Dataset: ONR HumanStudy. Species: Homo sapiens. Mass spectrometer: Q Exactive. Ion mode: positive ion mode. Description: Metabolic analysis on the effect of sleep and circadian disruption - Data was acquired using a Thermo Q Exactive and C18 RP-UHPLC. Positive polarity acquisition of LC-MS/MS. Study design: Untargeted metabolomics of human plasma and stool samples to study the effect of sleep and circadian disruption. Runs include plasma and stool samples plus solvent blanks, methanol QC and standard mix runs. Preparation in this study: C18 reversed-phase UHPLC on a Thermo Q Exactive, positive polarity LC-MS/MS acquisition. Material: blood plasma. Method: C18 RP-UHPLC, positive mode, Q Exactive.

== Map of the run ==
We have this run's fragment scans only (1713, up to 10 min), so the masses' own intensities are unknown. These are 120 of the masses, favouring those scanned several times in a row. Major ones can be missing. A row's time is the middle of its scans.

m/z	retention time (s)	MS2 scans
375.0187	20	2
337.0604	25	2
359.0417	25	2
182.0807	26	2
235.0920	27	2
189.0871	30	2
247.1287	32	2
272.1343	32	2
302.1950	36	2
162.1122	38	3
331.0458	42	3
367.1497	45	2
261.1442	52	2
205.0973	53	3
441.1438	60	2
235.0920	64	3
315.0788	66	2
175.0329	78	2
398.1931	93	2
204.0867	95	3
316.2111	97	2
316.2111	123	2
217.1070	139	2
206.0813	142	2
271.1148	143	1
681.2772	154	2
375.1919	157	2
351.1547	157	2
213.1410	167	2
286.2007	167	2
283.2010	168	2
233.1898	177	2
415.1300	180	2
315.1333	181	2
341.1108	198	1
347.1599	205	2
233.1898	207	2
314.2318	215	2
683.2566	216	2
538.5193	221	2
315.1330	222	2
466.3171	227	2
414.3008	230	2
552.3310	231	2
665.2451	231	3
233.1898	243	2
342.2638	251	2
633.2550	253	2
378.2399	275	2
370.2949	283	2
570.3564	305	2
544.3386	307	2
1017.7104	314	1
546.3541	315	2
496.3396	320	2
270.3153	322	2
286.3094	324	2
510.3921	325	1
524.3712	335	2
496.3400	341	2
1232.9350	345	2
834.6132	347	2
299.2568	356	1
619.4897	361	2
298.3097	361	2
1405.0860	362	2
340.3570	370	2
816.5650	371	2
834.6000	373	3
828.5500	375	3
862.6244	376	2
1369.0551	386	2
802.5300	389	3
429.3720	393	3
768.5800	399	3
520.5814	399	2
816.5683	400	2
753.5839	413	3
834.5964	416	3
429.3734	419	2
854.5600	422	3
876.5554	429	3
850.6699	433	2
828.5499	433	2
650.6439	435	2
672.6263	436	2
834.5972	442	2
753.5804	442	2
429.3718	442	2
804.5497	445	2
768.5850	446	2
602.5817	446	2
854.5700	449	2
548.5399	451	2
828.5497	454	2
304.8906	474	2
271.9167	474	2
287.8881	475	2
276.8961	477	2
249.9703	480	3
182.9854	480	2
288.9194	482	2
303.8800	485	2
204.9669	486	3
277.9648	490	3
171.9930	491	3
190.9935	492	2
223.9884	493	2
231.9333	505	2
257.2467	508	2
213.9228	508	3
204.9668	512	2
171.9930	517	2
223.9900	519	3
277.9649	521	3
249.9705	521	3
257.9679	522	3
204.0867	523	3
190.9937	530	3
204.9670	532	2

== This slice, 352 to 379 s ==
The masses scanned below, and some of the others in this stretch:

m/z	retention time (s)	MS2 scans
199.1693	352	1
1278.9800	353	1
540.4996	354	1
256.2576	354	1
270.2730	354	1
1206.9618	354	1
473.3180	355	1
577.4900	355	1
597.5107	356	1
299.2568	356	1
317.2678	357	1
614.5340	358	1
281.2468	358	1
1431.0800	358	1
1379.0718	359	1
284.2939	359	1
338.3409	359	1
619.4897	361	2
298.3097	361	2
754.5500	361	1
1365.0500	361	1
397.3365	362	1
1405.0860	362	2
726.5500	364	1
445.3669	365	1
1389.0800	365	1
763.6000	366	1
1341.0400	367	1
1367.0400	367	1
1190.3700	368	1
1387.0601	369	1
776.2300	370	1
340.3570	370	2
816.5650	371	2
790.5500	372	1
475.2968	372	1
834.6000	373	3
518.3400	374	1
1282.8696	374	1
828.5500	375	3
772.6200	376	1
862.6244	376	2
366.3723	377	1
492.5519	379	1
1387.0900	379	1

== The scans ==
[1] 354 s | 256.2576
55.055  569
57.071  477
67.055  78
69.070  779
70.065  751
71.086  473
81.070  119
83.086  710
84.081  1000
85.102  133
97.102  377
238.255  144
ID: Fragments with one fitting formula: 55.055 C4H7+.

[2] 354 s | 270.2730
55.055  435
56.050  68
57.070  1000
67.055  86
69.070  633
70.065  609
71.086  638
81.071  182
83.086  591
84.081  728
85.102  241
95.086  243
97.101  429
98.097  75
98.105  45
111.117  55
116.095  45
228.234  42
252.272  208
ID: Fragments with one fitting formula: 70.065 C4H8N+, 69.070 C5H9+, 67.055 C5H7+, 57.070 C4H9+, 56.050 C3H6N+, 55.055 C4H7+. Often a marker: 70.065 (proline immonium); isomers are possible.

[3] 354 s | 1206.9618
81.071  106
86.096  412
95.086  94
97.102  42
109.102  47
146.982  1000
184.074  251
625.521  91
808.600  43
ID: Fragments with one fitting formula: 95.086 C7H11+, 86.096 C5H12N+, 81.071 C6H9+.

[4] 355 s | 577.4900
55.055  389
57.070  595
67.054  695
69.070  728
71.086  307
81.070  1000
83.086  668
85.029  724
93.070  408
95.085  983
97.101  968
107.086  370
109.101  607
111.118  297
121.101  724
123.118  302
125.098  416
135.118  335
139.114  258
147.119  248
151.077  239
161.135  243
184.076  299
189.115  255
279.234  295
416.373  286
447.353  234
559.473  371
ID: Fragments with one fitting formula: 121.101 C9H13+, 109.101 C8H13+, 107.086 C8H11+, 97.101 C7H13+, 95.085 C7H11+, 93.070 C7H9+, 85.029 C4H5O2+, 83.086 C6H11+, 81.070 C6H9+, 71.086 C5H11+, 69.070 C5H9+, 67.054 C5H7+, 57.070 C4H9+, 55.055 C4H7+.

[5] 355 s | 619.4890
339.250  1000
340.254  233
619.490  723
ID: Ion formula probably C36H68NaO6+. Confidence 0.61.
Peak formulas, by exact mass:
339.250 C18H36NaO4+
619.490 C36H68NaO6+ (precursor)

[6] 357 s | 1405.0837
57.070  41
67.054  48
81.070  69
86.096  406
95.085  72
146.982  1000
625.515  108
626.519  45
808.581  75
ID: Fragments with one fitting formula: 95.085 C7H11+, 86.096 C5H12N+, 81.070 C6H9+.

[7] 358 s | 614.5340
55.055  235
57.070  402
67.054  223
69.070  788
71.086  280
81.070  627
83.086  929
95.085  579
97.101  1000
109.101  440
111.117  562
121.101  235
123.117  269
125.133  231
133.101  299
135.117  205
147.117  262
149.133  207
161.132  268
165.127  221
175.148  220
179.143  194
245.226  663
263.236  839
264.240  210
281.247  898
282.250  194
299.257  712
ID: Ion formula probably C36H72NO6+. Confidence 0.62.
Peak formulas, by exact mass:
55.055 C4H7+
57.070 C4H9+
67.054 C5H7+
69.070 C5H9+
71.086 C5H11+
81.070 C6H9+
83.086 C6H11+
95.085 C7H11+
97.101 C7H13+
109.101 C8H13+
111.117 C8H15+
121.101 C9H13+
123.117 C9H15+
125.133 C9H17+
133.101 C10H13+
135.117 C10H15+
147.117 C11H15+
149.133 C11H17+
161.132 C12H17+
165.127 C11H17O+
175.148 C13H19+
179.143 C12H19O+
245.226 C18H29+
263.236 C18H31O+
281.247 C18H33O2+
299.257 C18H35O3+

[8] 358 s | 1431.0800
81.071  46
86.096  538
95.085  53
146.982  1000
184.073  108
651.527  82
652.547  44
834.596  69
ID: Fragments with one fitting formula: 95.085 C7H11+, 86.096 C5H12N+.

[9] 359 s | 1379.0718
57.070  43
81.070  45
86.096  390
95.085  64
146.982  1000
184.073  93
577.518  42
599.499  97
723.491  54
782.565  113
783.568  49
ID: Fragments with one fitting formula: 95.085 C7H11+, 86.096 C5H12N+.

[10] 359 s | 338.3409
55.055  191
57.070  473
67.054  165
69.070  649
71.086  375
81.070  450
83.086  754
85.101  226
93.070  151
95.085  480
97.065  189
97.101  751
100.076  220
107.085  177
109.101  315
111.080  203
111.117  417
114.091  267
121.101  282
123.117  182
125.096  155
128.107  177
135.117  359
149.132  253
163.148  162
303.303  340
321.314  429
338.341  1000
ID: Likely formula C22H43NO ([M+H]+, ion C22H44NO+). Confidence 0.95. Class: Fatty Acyls.
Peak formulas, by exact mass:
55.055 C4H7+
57.070 C4H9+
67.054 C5H7+
69.070 C5H9+
71.086 C5H11+
81.070 C6H9+
83.086 C6H11+
85.101 C6H13+
93.070 C7H9+
95.085 C7H11+
97.065 C6H9O+
97.101 C7H13+
100.076 C5H10NO+
107.085 C8H11+
109.101 C8H13+
111.080 C7H11O+
111.117 C8H15+
114.091 C6H12NO+
121.101 C9H13+
123.117 C9H15+
125.096 C8H13O+
128.107 C7H14NO+
135.117 C10H15+
149.132 C11H17+
163.148 C12H19+
303.303 C22H39+ loss of H2O + NH3
321.314 C22H41O+ loss of NH3
338.341 C22H44NO+ (precursor)

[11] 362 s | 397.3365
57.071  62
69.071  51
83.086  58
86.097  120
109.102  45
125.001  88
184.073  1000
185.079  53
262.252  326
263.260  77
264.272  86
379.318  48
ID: Fragments with one fitting formula: 86.097 C5H12N+, 83.086 C6H11+, 69.071 C5H9+, 57.071 C4H9+.

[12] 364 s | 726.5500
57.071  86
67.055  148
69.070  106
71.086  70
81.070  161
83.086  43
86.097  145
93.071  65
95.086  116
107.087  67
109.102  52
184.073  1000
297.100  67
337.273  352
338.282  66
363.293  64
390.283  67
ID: Fragments with one fitting formula: 109.102 C8H13+, 95.086 C7H11+, 93.071 C7H9+, 86.097 C5H12N+, 81.070 C6H9+, 71.086 C5H11+, 69.070 C5H9+, 67.055 C5H7+, 57.071 C4H9+.

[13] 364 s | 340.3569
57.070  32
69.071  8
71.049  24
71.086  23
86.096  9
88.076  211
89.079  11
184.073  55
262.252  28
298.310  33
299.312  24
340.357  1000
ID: [M+H]+ of C22H45NO; a weak lead is N-octadecylbutanamide, CCCCCCCCCCCCCCCCCCNC(=O)CCC or something close to it. Confidence 0.50.
Peak formulas, by exact mass:
57.070 C4H9+
69.071 C5H9+
71.049 C4H7O+
71.086 C5H11+
86.096 C5H12N+
88.076 C4H10NO+
298.310 C19H40NO+ loss of C3H6
340.357 C22H46NO+ (precursor)
Possible structures for C22H45NO [M+H]+ (probability):
38% N-octadecylbutanamide, CCCCCCCCCCCCCCCCCCNC(=O)CCC
18% Docosanamide, CCCCCCCCCCCCCCCCCCCCCC(N)=O
3% 2-methyl-N-octadecylpropanamide, CCCCCCCCCCCCCCCCCCNC(=O)C(C)C
41% other

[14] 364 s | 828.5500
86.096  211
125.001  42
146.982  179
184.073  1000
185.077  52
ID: Likely the lipid PC 40:9 (C48H78NO8P, [M+H]+). Confidence 0.86.
Peak formulas, by exact mass:
86.096 C5H12N+
184.073 C5H15NO4P+

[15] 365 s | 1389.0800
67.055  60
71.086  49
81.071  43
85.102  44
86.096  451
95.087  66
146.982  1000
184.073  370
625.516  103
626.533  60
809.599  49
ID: Fragments with one fitting formula: 86.096 C5H12N+, 67.055 C5H7+.

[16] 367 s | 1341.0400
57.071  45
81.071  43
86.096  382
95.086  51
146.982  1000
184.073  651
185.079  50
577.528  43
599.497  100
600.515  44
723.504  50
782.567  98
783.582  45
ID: Fragments with one fitting formula: 95.086 C7H11+, 86.096 C5H12N+.

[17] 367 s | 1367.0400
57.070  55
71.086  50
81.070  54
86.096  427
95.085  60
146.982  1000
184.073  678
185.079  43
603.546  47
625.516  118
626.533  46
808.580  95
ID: Fragments with one fitting formula: 95.085 C7H11+, 86.096 C5H12N+, 81.070 C6H9+, 57.070 C4H9+.

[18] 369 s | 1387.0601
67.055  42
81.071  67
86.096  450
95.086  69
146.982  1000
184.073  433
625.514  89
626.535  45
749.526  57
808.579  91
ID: Fragments with one fitting formula: 95.086 C7H11+, 86.096 C5H12N+, 81.071 C6H9+.

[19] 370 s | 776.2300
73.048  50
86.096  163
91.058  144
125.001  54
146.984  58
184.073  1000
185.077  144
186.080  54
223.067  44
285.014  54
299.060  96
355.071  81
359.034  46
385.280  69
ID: Likely siloxane background ion. This scan alone may not settle the call. Confidence 0.93.

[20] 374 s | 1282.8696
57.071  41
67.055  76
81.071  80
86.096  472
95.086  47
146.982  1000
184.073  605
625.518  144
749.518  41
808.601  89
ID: Fragments with one fitting formula: 86.096 C5H12N+, 81.071 C6H9+, 67.055 C5H7+.

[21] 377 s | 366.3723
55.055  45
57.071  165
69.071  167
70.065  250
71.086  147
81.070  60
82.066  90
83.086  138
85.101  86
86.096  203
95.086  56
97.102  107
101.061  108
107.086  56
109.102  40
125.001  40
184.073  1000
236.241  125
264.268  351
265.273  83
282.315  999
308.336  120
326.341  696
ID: Fragments with one fitting formula: 107.086 C8H11+, 101.061 C5H9O2+, 97.102 C7H13+, 95.086 C7H11+, 86.096 C5H12N+, 85.101 C6H13+, 83.086 C6H11+, 82.066 C5H8N+, 81.070 C6H9+, 71.086 C5H11+, 70.065 C4H8N+, 69.071 C5H9+, 57.071 C4H9+. Often a marker: 70.065 (proline immonium); isomers are possible.

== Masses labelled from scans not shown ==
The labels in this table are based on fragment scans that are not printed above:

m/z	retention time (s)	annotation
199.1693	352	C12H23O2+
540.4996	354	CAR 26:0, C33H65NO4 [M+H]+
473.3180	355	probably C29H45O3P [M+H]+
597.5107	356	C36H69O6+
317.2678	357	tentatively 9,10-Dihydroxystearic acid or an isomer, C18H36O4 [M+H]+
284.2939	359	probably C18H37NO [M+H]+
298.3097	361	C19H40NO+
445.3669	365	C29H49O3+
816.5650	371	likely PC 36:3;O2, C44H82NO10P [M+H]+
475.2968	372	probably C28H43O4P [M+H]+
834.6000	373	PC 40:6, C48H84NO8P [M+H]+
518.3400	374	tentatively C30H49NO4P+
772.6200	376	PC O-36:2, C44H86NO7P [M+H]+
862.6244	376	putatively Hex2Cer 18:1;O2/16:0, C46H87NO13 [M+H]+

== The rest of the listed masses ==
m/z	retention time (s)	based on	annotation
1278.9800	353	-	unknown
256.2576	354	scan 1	unknown
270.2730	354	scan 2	unknown
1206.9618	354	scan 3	unknown
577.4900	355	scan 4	unknown
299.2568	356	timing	probably [M+H-H2O]+ of the molecule that gives 317.2678 (tentatively 9,10-Dihydroxystearic acid or an isomer)
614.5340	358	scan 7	tentatively C36H72NO6+
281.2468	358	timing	probably [M+H-2H2O]+ of the molecule that gives 317.2678 (tentatively 9,10-Dihydroxystearic acid or an isomer)
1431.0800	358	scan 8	unknown
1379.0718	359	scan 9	unknown
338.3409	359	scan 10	probably C22H43NO [M+H]+
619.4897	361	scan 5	tentatively C36H68NaO6+
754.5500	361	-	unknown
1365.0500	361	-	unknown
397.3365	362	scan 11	unknown
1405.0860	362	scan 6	unknown
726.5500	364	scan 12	unknown
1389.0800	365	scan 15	unknown
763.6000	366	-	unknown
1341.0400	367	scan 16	unknown
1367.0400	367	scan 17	unknown
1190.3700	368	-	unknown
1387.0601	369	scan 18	unknown
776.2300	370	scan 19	probably a siloxane background ion
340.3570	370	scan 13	tentatively N-octadecylbutanamide or an isomer, C22H45NO [M+H]+
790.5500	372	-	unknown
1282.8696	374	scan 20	unknown
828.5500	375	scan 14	likely PC 40:9, C48H78NO8P [M+H]+
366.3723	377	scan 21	unknown
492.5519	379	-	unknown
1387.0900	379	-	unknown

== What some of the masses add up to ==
- At 357 s, 3 masses probably come from one molecule, tentatively 9,10-Dihydroxystearic acid or an isomer (C18H36O4): 317.2678 [M+H]+, 299.2568 [M+H-H2O]+ and 281.2468 [M+H-2H2O]+.